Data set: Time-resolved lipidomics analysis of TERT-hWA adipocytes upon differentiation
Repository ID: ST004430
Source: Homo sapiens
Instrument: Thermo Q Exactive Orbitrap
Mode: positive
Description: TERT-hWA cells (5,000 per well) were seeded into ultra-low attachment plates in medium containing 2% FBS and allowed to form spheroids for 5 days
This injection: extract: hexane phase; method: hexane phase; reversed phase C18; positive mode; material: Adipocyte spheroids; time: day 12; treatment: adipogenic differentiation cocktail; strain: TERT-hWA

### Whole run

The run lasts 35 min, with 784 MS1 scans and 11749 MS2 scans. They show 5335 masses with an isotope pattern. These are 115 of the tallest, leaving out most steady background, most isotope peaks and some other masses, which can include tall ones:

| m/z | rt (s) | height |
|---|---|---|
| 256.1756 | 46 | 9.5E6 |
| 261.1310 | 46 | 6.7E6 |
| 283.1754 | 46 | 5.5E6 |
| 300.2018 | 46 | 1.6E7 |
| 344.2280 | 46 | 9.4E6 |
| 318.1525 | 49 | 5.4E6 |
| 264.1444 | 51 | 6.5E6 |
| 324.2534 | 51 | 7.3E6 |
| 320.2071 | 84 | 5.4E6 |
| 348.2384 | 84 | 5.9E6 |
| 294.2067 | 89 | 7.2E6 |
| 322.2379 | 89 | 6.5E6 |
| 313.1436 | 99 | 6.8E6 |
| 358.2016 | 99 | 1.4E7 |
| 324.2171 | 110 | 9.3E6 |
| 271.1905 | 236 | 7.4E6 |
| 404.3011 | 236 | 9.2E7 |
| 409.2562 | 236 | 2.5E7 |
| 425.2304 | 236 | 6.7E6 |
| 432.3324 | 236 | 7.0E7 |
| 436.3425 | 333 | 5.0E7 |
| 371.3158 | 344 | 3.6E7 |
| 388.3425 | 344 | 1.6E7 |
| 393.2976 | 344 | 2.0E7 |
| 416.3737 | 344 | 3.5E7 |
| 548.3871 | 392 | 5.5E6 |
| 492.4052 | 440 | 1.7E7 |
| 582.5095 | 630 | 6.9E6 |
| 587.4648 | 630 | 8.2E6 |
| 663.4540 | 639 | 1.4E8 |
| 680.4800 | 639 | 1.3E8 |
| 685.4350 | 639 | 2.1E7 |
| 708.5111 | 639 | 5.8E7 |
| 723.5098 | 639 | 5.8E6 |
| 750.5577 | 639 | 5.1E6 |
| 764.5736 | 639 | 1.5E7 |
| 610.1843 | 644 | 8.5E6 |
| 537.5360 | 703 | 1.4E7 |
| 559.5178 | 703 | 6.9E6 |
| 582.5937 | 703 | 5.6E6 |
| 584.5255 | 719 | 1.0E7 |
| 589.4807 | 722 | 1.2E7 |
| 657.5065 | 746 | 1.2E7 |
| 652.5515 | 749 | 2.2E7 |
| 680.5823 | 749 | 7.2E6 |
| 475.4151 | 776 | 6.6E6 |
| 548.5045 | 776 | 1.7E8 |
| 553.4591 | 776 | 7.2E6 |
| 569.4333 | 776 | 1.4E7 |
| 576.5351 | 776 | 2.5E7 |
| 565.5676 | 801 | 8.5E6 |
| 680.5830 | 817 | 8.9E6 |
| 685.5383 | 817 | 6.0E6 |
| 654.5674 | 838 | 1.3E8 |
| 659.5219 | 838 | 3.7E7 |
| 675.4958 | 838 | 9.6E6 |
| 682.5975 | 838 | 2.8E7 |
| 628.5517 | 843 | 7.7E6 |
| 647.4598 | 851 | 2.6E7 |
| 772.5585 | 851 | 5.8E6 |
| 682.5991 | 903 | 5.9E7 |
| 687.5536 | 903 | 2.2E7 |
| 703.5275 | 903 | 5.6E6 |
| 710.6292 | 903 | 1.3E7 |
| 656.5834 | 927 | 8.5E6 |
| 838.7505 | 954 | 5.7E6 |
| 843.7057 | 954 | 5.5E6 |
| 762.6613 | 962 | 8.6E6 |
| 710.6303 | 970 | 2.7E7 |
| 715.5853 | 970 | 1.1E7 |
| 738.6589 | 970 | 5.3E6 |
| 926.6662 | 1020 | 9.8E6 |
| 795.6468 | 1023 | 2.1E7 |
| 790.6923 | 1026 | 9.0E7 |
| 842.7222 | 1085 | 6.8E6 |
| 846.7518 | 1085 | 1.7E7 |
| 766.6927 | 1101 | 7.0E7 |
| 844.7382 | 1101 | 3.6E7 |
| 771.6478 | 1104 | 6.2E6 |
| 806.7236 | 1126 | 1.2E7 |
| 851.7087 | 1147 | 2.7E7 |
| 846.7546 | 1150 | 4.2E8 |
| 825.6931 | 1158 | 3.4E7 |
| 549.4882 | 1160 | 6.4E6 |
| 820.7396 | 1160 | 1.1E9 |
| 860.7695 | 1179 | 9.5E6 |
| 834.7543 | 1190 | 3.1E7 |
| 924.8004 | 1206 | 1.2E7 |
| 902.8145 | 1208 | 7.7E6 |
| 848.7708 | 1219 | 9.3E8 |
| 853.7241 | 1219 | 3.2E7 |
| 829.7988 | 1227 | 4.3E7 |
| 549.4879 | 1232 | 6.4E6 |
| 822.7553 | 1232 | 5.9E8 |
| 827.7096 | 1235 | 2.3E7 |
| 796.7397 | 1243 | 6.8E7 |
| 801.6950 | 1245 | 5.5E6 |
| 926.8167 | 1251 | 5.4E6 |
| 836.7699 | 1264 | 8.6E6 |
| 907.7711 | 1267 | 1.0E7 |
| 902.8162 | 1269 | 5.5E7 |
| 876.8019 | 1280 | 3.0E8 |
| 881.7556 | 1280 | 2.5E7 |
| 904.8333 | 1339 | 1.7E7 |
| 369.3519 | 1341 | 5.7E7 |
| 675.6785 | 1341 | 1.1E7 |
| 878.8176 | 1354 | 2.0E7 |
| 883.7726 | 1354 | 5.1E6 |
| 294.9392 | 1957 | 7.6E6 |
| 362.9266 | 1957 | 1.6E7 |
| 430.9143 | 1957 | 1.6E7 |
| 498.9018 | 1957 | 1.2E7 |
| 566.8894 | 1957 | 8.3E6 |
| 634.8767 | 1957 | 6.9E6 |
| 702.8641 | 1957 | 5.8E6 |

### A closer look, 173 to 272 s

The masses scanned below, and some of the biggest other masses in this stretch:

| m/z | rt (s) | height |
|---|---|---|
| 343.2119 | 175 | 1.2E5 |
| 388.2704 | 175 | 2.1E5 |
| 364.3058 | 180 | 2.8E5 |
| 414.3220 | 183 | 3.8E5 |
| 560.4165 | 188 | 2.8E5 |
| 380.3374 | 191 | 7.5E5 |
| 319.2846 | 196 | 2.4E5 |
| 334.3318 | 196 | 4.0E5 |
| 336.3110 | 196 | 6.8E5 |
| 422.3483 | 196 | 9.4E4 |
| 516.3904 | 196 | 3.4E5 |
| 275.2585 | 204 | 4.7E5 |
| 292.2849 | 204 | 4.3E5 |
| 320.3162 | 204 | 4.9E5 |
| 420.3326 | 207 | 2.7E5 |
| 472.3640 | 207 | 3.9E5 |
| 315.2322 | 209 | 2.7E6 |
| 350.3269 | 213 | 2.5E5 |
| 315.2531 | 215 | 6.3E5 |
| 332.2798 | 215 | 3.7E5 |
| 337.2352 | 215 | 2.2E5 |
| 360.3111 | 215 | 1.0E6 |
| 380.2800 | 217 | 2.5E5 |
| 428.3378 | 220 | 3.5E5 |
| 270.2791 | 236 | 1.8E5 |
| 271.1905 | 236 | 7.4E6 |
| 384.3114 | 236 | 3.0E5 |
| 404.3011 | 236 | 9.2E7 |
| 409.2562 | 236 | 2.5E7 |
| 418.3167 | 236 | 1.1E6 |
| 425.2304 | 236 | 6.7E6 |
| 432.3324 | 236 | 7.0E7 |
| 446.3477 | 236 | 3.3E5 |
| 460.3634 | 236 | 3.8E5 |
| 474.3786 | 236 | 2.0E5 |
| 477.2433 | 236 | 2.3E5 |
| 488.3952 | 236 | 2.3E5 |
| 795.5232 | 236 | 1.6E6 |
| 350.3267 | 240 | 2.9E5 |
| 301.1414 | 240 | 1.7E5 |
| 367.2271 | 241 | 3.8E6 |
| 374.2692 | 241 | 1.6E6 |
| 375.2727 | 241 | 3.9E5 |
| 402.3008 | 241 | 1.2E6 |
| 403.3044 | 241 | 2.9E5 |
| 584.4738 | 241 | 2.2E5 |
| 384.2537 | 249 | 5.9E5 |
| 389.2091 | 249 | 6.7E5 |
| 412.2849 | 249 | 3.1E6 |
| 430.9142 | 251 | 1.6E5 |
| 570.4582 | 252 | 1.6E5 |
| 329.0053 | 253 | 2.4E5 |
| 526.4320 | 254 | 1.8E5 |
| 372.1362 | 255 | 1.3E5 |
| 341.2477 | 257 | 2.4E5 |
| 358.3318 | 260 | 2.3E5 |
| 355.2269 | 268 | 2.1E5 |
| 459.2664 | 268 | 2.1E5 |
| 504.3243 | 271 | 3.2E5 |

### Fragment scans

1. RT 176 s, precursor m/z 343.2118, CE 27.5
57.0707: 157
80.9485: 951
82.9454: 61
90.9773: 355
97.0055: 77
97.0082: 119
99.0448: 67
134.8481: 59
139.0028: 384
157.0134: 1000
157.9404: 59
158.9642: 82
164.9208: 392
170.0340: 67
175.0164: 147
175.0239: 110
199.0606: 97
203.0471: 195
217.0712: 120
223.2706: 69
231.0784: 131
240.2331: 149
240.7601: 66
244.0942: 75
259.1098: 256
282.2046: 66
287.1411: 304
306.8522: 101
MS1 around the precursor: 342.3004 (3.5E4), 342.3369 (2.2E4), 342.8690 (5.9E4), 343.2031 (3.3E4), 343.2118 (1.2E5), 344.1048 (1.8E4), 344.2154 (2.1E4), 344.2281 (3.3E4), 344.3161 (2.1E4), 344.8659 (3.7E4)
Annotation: Ion C18H31O6+, likely [M+H]+ of C18H30O6; structure open. Much of the strong signal is not assigned to this ion. The spectrum may be mixed.

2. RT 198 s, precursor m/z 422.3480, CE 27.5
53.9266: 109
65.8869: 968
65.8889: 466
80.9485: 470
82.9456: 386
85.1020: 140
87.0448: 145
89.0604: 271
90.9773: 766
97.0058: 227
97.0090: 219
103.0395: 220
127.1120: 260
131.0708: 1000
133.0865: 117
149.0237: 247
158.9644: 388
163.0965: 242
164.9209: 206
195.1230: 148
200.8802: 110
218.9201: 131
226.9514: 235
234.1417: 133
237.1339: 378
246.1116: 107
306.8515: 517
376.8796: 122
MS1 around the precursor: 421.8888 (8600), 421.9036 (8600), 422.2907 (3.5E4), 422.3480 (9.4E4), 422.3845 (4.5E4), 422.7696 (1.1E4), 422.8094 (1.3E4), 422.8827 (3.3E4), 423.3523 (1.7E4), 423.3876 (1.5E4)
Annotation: By mass alone: 133.0865 C6H13O3+, 131.0708 C6H11O3+, 103.0395 C4H7O3+, 89.0604 C4H9O2+, 87.0448 C4H7O2+, 85.1020 C6H13+. Possible markers: 89.0604 (polyethylene glycol unit). No formula scored well. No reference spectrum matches. The spectrum may be mixed.

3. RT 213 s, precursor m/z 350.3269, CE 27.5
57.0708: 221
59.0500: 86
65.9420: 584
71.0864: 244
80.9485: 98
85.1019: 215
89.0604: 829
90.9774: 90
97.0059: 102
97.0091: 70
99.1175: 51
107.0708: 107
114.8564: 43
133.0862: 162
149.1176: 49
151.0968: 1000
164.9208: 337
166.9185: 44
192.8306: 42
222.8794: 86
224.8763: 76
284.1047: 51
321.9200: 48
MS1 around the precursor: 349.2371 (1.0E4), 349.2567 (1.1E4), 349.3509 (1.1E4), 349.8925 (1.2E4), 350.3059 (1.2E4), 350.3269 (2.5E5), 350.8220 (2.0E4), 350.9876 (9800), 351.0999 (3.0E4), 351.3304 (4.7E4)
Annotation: Ion C19H44NO4+, likely [M+NH4]+ of C19H40O4; structure open. (p = 0.91). Class: Organooxygen compounds.
Candidates for C19H40O4 [M+NH4]+, with the chance of each:
  2-[2-(2-tridecoxyethoxy)ethoxy]ethanol, CCCCCCCCCCCCCOCCOCCOCCO (0.49)
  2-[2-(2-tridecan-2-yloxyethoxy)ethoxy]ethanol, CCCCCCCCCCCC(C)OCCOCCOCCO (0.05)
  other (0.46)
Annotated peaks:
  151.0968 C6H15O4+
  149.1176 C7H17O3+
  107.0708 C4H11O3+
  99.1175 C7H15+
  85.1019 C6H13+
  71.0864 C5H11+
  59.0500 C3H7O+
  57.0708 C4H9+

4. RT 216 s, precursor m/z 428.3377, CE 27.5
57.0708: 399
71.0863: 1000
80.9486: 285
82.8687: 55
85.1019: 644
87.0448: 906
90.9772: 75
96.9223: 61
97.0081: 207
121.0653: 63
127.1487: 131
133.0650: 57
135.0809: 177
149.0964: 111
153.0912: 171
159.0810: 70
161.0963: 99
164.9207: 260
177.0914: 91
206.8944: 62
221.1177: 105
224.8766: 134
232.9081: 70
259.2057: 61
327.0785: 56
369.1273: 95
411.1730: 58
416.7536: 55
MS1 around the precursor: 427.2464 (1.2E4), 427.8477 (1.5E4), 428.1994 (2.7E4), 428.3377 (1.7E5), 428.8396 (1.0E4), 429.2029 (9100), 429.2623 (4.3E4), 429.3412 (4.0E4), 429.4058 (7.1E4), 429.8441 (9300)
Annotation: Ion C24H46NO5+, likely [M+NH4]+ of C24H42O5; structure open. (p = 0.73).
Annotated peaks:
  221.1177 C13H17O3+
  177.0914 C11H13O2+
  161.0963 C11H13O+
  159.0810 C11H11O+
  153.0912 C9H13O2+
  149.0964 C10H13O+
  135.0809 C9H11O+
  133.0650 C9H9O+
  127.1487 C9H19+
  121.0653 C8H9O+
  87.0448 C4H7O2+
  85.1019 C6H13+
  71.0863 C5H11+
  57.0708 C4H9+

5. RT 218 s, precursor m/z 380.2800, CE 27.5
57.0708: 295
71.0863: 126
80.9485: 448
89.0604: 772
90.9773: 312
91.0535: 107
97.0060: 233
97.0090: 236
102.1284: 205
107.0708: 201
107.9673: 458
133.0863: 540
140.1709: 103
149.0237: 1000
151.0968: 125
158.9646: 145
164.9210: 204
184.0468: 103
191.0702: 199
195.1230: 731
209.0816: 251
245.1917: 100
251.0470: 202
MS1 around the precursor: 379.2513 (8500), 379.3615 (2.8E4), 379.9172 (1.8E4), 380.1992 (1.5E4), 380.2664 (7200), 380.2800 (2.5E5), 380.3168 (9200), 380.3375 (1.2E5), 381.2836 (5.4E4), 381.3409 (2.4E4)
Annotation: Composition C22H38NO4+; not identified further. (p = 0.93). Class: Benzene and substituted derivatives.
Annotated peaks:
  245.1917 C17H25O+
  209.0816 C11H13O4+
  191.0702 C11H11O3+
  151.0968 C6H15O4+
  149.0237 C8H5O3+
  107.0708 C4H11O3+
  71.0863 C5H11+
  57.0708 C4H9+

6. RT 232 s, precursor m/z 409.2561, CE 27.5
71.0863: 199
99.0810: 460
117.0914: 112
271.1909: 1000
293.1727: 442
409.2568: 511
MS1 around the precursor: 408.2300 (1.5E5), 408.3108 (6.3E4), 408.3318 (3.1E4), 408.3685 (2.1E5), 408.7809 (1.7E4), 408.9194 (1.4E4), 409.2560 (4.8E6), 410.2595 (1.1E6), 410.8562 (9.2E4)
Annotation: Likely Tricaproin (C6:0), CCCCCC(=O)OCC(COC(=O)CCCCC)OC(=O)CCCCC (C21H38O6, [M+Na]+). (p = 0.71). Class: Glycerolipids.
Candidates for C21H38O6 [M+Na]+, with the chance of each:
  Tricaproin (C6:0), CCCCCC(=O)OCC(COC(=O)CCCCC)OC(=O)CCCCC (0.71)
  2,3-bis(2-methylpentanoyloxy)propyl 2-methylpentanoate, CCCC(C)C(=O)OCC(COC(=O)C(C)CCC)OC(=O)C(C)CCC (0.04)
  2,3-bis(2-ethylbutanoyloxy)propyl 2-ethylbutanoate, CCC(CC)C(=O)OCC(COC(=O)C(CC)CC)OC(=O)C(CC)CC (0.04)
  other (0.21)
Annotated peaks:
  409.2568 C21H38NaO6+ precursor
  293.1727 C15H26NaO4+
  271.1909 C15H27O4+
  117.0914 C6H13O2+ (*OC(=O)CCCCC)
  99.0810 C6H11O+ (*C(=O)CCCCC)
  71.0863 C5H11+ (*CCCCC)

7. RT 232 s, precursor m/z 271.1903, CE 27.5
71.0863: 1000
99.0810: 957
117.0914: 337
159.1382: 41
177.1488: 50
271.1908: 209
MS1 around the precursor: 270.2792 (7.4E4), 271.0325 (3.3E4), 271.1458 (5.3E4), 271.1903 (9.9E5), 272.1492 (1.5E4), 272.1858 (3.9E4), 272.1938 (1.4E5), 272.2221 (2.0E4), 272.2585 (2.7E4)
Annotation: Comes out with scan 6, whose fragments include this mass, so it may be a piece formed before the scan. Going by this scan only: Composition C15H27O4+; not identified further. (p = 0.97).
Annotated peaks:
  271.1908 C15H27O4+ precursor
  177.1488 C9H21O3+ (loss of C6H6O)
  159.1382 C9H19O2+
  117.0914 C6H13O2+
  99.0810 C6H11O+
  71.0863 C5H11+

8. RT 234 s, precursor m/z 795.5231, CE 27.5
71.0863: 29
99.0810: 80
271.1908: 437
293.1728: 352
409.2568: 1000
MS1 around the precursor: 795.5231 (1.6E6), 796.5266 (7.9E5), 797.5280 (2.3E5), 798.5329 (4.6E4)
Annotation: Elutes with scan 6, and the two masses fit one molecule, C21H38O6, as [M+Na]+ there and [2M+Na]+ here. So this ion is probably C42H76NaO12+.
Annotated peaks:
  409.2568 C21H38NaO6+
  293.1728 C15H26NaO4+
  271.1908 C15H27O4+
  99.0810 C6H11O+

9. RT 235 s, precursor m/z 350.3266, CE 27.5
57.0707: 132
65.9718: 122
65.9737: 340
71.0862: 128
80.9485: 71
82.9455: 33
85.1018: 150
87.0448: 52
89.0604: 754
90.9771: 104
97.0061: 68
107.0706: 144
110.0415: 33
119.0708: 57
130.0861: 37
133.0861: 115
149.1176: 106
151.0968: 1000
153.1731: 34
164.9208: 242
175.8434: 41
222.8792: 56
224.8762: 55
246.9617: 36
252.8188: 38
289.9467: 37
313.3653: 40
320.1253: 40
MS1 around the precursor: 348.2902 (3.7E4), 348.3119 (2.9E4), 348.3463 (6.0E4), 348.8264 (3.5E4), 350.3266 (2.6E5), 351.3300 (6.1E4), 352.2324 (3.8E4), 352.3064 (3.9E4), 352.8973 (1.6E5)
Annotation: Ion C19H44NO4+, likely [M+NH4]+ of C19H40O4; structure open. (p = 0.90). Class: Organooxygen compounds.
Candidates for C19H40O4 [M+NH4]+, with the chance of each:
  2-[2-(2-tridecoxyethoxy)ethoxy]ethanol, CCCCCCCCCCCCCOCCOCCOCCO (0.49)
  2-[2-(2-tridecan-2-yloxyethoxy)ethoxy]ethanol, CCCCCCCCCCCC(C)OCCOCCOCCO (0.05)
  other (0.46)
Annotated peaks:
  151.0968 C6H15O4+
  149.1176 C7H17O3+
  119.0708 C5H11O3+
  107.0706 C4H11O3+
  87.0448 C4H7O2+
  85.1018 C6H13+
  71.0862 C5H11+
  57.0707 C4H9+

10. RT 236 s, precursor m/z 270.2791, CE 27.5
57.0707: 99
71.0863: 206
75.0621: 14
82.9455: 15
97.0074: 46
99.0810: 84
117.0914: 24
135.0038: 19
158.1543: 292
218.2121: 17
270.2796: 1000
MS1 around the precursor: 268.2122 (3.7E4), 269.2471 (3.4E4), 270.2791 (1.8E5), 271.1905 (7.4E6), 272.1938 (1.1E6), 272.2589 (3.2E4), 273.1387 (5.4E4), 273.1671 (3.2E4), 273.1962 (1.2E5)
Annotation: Ion C17H36NO+, likely [M+H]+ of C17H35NO; structure open. (p = 0.94).
Candidates for C17H35NO [M+H]+, with the chance of each:
  N,N-bis(2-ethylhexyl)formamide, CCCCC(CC)CN(C=O)CC(CC)CCCC (0.28)
  N,N-dioctylformamide, CCCCCCCCN(C=O)CCCCCCCC (0.06)
  N-octylnonanamide, CCCCCCCCNC(=O)CCCCCCCC (0.04)
  other (0.62)
Annotated peaks:
  270.2796 C17H36NO+ precursor
  158.1543 C9H20NO+
  99.0810 C6H11O+
  71.0863 C5H11+
  57.0707 C4H9+

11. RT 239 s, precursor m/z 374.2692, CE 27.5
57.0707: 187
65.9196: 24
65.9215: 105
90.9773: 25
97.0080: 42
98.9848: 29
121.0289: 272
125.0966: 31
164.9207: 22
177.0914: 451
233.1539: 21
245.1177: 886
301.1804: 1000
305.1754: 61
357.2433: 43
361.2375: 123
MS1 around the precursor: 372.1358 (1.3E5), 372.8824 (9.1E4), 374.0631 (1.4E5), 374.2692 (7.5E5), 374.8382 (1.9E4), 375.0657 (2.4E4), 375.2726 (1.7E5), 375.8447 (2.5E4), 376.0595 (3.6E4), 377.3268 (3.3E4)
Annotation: Ion C23H36NO3+, likely [M+NH4]+ of C23H32O3; structure open. (p = 0.71).
Annotated peaks:
  357.2433 C23H33O3+ (loss of NH3)
  301.1804 C19H25O3+ (loss of C4H11N)
  245.1177 C15H17O3+
  177.0914 C11H13O2+
  121.0289 C7H5O2+
  57.0707 C4H9+

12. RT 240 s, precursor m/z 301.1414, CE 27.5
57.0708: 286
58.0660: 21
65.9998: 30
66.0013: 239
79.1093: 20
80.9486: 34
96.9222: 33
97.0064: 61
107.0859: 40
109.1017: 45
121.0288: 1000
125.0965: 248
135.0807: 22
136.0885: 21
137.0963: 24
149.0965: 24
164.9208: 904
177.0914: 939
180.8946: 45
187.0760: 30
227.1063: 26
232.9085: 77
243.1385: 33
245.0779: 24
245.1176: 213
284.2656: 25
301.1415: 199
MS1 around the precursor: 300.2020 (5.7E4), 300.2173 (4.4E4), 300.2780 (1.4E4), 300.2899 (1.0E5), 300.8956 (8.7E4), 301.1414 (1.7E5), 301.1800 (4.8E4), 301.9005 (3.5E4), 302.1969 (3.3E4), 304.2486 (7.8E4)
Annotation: Ion C16H22NaO4+, likely [M+Na]+ of C16H22O4; structure open. (p = 0.90). Class: Benzene and substituted derivatives. This ion alone may not settle the call.
Annotated peaks:
  301.1415 C16H22NaO4+ precursor
  245.1176 C15H17O3+
  177.0914 C11H13O2+
  125.0965 C8H13O+
  121.0288 C7H5O2+
  109.1017 C8H13+
  107.0859 C8H11+
  57.0708 C4H9+

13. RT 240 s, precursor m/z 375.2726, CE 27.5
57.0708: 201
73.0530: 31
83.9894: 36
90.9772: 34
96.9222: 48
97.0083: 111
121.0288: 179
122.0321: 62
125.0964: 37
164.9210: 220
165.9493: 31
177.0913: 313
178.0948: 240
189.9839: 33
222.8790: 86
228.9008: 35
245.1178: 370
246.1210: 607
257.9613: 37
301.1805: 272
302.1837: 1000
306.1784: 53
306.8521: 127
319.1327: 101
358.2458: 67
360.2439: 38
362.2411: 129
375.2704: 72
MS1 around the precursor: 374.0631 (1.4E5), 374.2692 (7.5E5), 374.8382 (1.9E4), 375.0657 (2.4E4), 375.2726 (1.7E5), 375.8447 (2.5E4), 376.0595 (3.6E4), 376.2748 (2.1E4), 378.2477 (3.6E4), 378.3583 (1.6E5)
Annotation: Composition C23H36NO3+; not identified further. The selected precursor is its M+1 isotope peak.

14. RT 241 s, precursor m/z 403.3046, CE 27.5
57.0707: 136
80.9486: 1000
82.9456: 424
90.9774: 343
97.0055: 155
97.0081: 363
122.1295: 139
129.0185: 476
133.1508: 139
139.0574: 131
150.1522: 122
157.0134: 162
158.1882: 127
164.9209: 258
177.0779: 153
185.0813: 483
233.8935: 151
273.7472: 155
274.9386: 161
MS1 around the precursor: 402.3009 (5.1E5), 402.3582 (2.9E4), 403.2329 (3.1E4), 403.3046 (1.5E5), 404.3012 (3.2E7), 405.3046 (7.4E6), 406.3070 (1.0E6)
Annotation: Tentative composition C25H40NO3+. The selected precursor is its M+1 isotope peak.

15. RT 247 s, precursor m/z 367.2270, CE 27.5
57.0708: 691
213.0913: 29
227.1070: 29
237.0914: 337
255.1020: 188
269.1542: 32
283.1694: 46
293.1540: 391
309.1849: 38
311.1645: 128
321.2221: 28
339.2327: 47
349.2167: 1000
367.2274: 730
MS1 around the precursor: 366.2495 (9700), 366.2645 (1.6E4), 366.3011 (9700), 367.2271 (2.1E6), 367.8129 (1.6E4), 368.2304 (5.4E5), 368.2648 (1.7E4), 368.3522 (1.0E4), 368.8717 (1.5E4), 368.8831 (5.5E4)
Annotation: Composition C24H31O3+; not identified further. (p = 0.99).
Annotated peaks:
  367.2274 C24H31O3+ precursor
  349.2167 C24H29O2+ (loss of H2O)
  339.2327 C23H31O2+ (loss of CO)
  311.1645 C20H23O3+ (loss of C4H8)
  293.1540 C20H21O2+ (loss of C4H10O)
  283.1694 C19H23O2+ (loss of C5H8O)
  255.1020 C16H15O3+
  237.0914 C16H13O2+
  57.0708 C4H9+

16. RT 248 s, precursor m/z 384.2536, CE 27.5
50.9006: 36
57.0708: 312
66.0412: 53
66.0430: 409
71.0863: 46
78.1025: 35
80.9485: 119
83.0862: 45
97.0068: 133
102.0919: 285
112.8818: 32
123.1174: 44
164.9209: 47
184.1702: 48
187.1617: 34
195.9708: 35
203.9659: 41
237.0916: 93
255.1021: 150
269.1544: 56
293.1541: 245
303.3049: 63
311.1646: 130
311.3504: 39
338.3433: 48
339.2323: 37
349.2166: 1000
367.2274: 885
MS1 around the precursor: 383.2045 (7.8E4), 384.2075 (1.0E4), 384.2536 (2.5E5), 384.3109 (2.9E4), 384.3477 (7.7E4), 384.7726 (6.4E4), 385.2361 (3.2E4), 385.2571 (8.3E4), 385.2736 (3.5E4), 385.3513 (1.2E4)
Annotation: Composition C24H34NO3+; not identified further. (p = 1.00).
Annotated peaks:
  367.2274 C24H31O3+ (loss of NH3)
  349.2166 C24H29O2+ (loss of H2O + NH3)
  311.1646 C20H23O3+ (loss of C4H11N)
  269.1544 C18H21O2+
  255.1021 C16H15O3+
  184.1702 C11H22NO+
  123.1174 C9H15+
  83.0862 C6H11+
  71.0863 C5H11+
  57.0708 C4H9+

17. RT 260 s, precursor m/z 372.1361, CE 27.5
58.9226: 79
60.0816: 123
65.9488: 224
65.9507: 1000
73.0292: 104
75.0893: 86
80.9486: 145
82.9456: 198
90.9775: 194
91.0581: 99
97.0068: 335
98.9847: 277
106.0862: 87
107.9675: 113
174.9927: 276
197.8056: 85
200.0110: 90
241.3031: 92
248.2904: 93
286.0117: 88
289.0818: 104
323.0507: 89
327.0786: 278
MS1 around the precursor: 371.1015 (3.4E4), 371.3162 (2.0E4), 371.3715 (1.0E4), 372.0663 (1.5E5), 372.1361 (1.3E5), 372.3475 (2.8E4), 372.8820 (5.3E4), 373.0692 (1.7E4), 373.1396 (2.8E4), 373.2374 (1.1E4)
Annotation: By mass alone: 106.0862 C4H12NO2+, 73.0292 C3H5O2+, 60.0816 C3H10N+. No formula scored well. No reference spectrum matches. The spectrum may be mixed.

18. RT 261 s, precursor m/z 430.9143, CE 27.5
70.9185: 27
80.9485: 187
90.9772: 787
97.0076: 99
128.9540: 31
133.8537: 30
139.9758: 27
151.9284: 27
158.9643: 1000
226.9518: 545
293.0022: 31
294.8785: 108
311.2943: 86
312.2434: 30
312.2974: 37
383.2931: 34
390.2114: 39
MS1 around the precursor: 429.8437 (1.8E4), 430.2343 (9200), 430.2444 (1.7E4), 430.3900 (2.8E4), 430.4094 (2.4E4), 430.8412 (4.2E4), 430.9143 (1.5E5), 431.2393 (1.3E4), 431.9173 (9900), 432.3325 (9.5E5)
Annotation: Reads as salt cluster ion. (p = 0.84)

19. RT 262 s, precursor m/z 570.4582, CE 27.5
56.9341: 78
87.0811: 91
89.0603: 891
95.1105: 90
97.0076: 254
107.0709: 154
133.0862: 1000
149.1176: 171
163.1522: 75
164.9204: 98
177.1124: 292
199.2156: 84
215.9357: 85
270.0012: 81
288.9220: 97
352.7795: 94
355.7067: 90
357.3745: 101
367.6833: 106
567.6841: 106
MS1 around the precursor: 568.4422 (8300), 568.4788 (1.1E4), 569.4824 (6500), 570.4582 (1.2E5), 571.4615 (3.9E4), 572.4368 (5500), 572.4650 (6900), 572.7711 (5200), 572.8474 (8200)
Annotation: Ion C29H64NO9+, likely [M+NH4]+ of C29H60O9; structure open. (p = 0.79). Class: Organooxygen compounds.
Candidates for C29H60O9 [M+NH4]+, with the chance of each:
  CCCCCCCCCCCCCOCCOCCOCCOCCOCCOCCOCCOCCO (0.34)
  other (0.66)
Annotated peaks:
  357.3745 C23H49O2+
  177.1124 C8H17O4+
  149.1176 C7H17O3+
  133.0862 C6H13O3+
  107.0709 C4H11O3+
  89.0603 C4H9O2+
  87.0811 C5H11O+

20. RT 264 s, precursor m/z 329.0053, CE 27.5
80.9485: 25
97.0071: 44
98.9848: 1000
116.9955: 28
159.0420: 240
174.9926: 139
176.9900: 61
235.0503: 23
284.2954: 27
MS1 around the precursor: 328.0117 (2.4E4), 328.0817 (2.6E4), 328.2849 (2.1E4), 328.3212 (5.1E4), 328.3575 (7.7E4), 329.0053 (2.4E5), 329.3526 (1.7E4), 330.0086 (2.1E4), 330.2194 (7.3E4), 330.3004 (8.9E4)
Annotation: Tentative composition C9H19Cl3O4P+. The selected precursor is its M+2 isotope peak.

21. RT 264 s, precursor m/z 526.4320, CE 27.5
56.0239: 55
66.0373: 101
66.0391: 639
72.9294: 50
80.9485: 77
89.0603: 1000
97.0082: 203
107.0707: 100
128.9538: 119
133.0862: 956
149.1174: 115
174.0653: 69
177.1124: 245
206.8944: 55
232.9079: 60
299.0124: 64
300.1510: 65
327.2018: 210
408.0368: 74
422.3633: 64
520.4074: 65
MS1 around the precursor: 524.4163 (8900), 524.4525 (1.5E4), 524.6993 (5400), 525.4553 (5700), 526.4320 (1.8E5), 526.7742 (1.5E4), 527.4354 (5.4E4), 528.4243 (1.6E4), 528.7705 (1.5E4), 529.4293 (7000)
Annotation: Ion C27H60NO8+, likely [M+NH4]+ of C27H56O8; structure open. A better scan would help confirm this. (p = 0.86).
Candidates for C27H56O8 [M+NH4]+, with the chance of each:
  CCCCCCCCCCCCCOCCOCCOCCOCCOCCOCCOCCO (0.13)
  CCCCCCCCCCCC(C)OCCOCCOCCOCCOCCOCCOCCO (in silico) (0.05)
  other (0.82)
Annotated peaks:
  422.3633 C26H48NO3+
  327.2018 C14H31O8+
  149.1174 C7H17O3+
  107.0707 C4H11O3+

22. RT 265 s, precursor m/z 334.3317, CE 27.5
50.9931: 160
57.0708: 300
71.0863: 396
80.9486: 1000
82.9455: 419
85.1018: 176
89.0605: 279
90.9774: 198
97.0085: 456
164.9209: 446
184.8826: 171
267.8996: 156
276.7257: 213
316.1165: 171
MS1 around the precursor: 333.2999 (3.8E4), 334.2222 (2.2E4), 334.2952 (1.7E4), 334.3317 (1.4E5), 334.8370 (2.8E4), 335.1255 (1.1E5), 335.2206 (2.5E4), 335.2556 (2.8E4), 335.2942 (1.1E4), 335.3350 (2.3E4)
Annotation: Tentative composition C19H44NO3+. A better scan would help confirm this. Much of the strong signal is not assigned to this ion.

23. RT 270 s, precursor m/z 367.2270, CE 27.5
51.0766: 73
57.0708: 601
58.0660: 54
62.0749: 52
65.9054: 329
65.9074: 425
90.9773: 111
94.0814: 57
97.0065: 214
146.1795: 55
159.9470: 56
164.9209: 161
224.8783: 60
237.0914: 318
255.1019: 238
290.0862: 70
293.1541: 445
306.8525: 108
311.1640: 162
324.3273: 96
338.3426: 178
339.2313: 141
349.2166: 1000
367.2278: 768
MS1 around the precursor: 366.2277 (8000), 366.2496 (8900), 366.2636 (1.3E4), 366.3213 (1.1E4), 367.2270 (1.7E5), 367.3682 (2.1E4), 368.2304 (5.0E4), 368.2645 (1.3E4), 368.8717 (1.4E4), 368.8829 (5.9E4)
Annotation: Tentative composition C24H31O3+. A better scan would help confirm this. (p = 0.82).
Candidates for C24H30O3 [M+H]+, with the chance of each:
  Cc1cccc(C2C(=O)Oc3c2cc(C(C)(C)C)cc3C(C)(C)C)c1CO (in silico) (0.06)
  Cc1ccc(C2C(=O)Oc3c2cc(C(C)(C)C)cc3C(C)(C)C)cc1CO (in silico) (0.04)
  CC(C)(C)c1cc2c(c(C(C)(C)C)c1)OC(=O)C2c1ccc(CCO)cc1 (0.03)
  other (0.87)
Annotated peaks:
  367.2278 C24H31O3+ precursor
  349.2166 C24H29O2+ (loss of H2O)
  293.1541 C20H21O2+ (loss of C4H10O)
  255.1019 C16H15O3+
  237.0914 C16H13O2+
  57.0708 C4H9+

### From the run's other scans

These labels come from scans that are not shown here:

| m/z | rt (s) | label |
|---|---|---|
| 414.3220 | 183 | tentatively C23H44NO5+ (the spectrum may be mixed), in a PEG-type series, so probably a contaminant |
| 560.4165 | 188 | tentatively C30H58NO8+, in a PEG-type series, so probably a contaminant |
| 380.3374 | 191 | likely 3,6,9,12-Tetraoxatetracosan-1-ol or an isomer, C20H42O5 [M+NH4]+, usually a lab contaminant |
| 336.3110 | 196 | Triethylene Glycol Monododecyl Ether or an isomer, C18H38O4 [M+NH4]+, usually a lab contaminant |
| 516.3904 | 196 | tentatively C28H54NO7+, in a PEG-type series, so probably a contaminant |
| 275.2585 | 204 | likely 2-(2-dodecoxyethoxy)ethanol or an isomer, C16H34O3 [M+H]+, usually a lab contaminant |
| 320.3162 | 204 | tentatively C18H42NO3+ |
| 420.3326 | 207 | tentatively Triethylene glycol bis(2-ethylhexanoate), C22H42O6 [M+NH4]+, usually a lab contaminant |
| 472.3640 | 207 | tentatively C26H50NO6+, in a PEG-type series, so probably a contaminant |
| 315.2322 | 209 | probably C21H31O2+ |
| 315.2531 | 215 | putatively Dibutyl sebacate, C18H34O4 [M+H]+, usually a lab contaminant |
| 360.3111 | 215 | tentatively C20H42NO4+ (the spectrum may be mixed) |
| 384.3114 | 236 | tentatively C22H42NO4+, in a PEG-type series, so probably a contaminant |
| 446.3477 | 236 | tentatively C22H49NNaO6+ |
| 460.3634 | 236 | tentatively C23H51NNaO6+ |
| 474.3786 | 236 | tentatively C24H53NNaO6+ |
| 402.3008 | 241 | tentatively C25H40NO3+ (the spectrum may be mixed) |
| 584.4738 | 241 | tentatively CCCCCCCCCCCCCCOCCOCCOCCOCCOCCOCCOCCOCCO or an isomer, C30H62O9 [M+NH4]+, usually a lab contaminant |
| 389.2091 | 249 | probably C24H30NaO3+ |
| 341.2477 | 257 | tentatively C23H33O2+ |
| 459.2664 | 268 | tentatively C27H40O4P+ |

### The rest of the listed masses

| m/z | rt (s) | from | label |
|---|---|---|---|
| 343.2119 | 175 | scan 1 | probably C18H30O6 [M+H]+ (the spectrum may be mixed) |
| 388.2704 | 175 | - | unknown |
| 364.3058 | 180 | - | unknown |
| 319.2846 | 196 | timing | probably [M+H]+ of the molecule that gives 336.3110 (Triethylene Glycol Monododecyl Ether or an isomer), usually a lab contaminant |
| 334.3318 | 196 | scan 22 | tentatively C19H44NO3+ (the spectrum may be mixed) |
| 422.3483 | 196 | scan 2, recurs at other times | unknown (perhaps background, or a peak's tail) |
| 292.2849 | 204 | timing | probably [M+NH4]+ of the molecule that gives 275.2585 (likely 2-(2-dodecoxyethoxy)ethanol or an isomer), usually a lab contaminant |
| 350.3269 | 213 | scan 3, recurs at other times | probably C19H40O4 [M+NH4]+ (perhaps background, or a peak's tail) |
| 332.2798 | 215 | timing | probably [M+NH4]+ of the molecule that gives 315.2531 (putatively Dibutyl sebacate), usually a lab contaminant |
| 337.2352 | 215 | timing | probably [M+Na]+ of the molecule that gives 315.2531 (putatively Dibutyl sebacate), usually a lab contaminant |
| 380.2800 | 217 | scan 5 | C22H38NO4+ |
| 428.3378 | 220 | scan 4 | probably C24H42O5 [M+NH4]+, in a PEG-type series, so probably a contaminant |
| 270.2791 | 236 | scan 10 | probably C17H35NO [M+H]+ |
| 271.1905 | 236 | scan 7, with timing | C15H27O4+, probably an in-source fragment of the molecule that gives 409.2562 (likely Tricaproin (C6:0)), often an added standard |
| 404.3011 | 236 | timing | probably [M+NH4]+ of the molecule that gives 409.2562 (likely Tricaproin (C6:0)), often an added standard |
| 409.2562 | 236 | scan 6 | likely Tricaproin (C6:0), C21H38O6 [M+Na]+, often an added standard |
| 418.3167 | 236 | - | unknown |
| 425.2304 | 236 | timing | probably [M+K]+ of the molecule that gives 409.2562 (likely Tricaproin (C6:0)), often an added standard |
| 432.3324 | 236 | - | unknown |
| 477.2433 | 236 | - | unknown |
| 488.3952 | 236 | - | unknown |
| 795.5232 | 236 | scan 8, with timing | probably [2M+Na]+ of the molecule that gives 409.2562 (likely Tricaproin (C6:0)), often an added standard |
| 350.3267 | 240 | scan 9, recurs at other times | probably C19H40O4 [M+NH4]+ (perhaps background, or a peak's tail) |
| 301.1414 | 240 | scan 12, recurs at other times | probably C16H22O4 [M+Na]+ (perhaps background, or a peak's tail) |
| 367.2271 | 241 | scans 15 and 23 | C24H31O3+ |
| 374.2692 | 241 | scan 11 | probably C23H32O3 [M+NH4]+ |
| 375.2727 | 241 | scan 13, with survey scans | probably an isotope peak of 374.2692 |
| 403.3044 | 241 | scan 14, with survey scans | probably an isotope peak of 402.3008 |
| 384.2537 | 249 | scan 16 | C24H34NO3+ |
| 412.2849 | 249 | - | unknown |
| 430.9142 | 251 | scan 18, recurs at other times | probably a salt cluster ion (perhaps background, or a peak's tail) |
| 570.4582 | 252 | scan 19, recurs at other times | probably C29H60O9 [M+NH4]+ (perhaps background, or a peak's tail) |
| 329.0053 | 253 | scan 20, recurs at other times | perhaps an isotope peak of C9H19Cl3O4P+ (perhaps background, or a peak's tail) |
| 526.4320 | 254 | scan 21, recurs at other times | probably C27H56O8 [M+NH4]+ (perhaps background, or a peak's tail) |
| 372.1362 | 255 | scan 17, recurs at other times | unknown (perhaps background, or a peak's tail) |
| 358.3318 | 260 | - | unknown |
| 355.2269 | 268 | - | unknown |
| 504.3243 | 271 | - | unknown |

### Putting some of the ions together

- At 196 s, 2 masses probably come from one molecule, Triethylene Glycol Monododecyl Ether or an isomer (C18H38O4), usually a lab contaminant: 336.3110 [M+NH4]+ and 319.2846 [M+H]+.
- At 204 s, 2 masses probably come from one molecule, likely 2-(2-dodecoxyethoxy)ethanol or an isomer (C16H34O3), usually a lab contaminant: 275.2585 [M+H]+ and 292.2849 [M+NH4]+.
- At 215 s, 3 masses probably come from one molecule, putatively Dibutyl sebacate (C18H34O4), usually a lab contaminant: 315.2531 [M+H]+, 337.2352 [M+Na]+ and 332.2798 [M+NH4]+.
- At 236 s, 5 masses probably come from one molecule, likely Tricaproin (C6:0) (C21H38O6), often an added standard: 409.2562 [M+Na]+, 404.3011 [M+NH4]+, 425.2304 [M+K]+, 795.5232 [2M+Na]+ and 271.1905 fragment.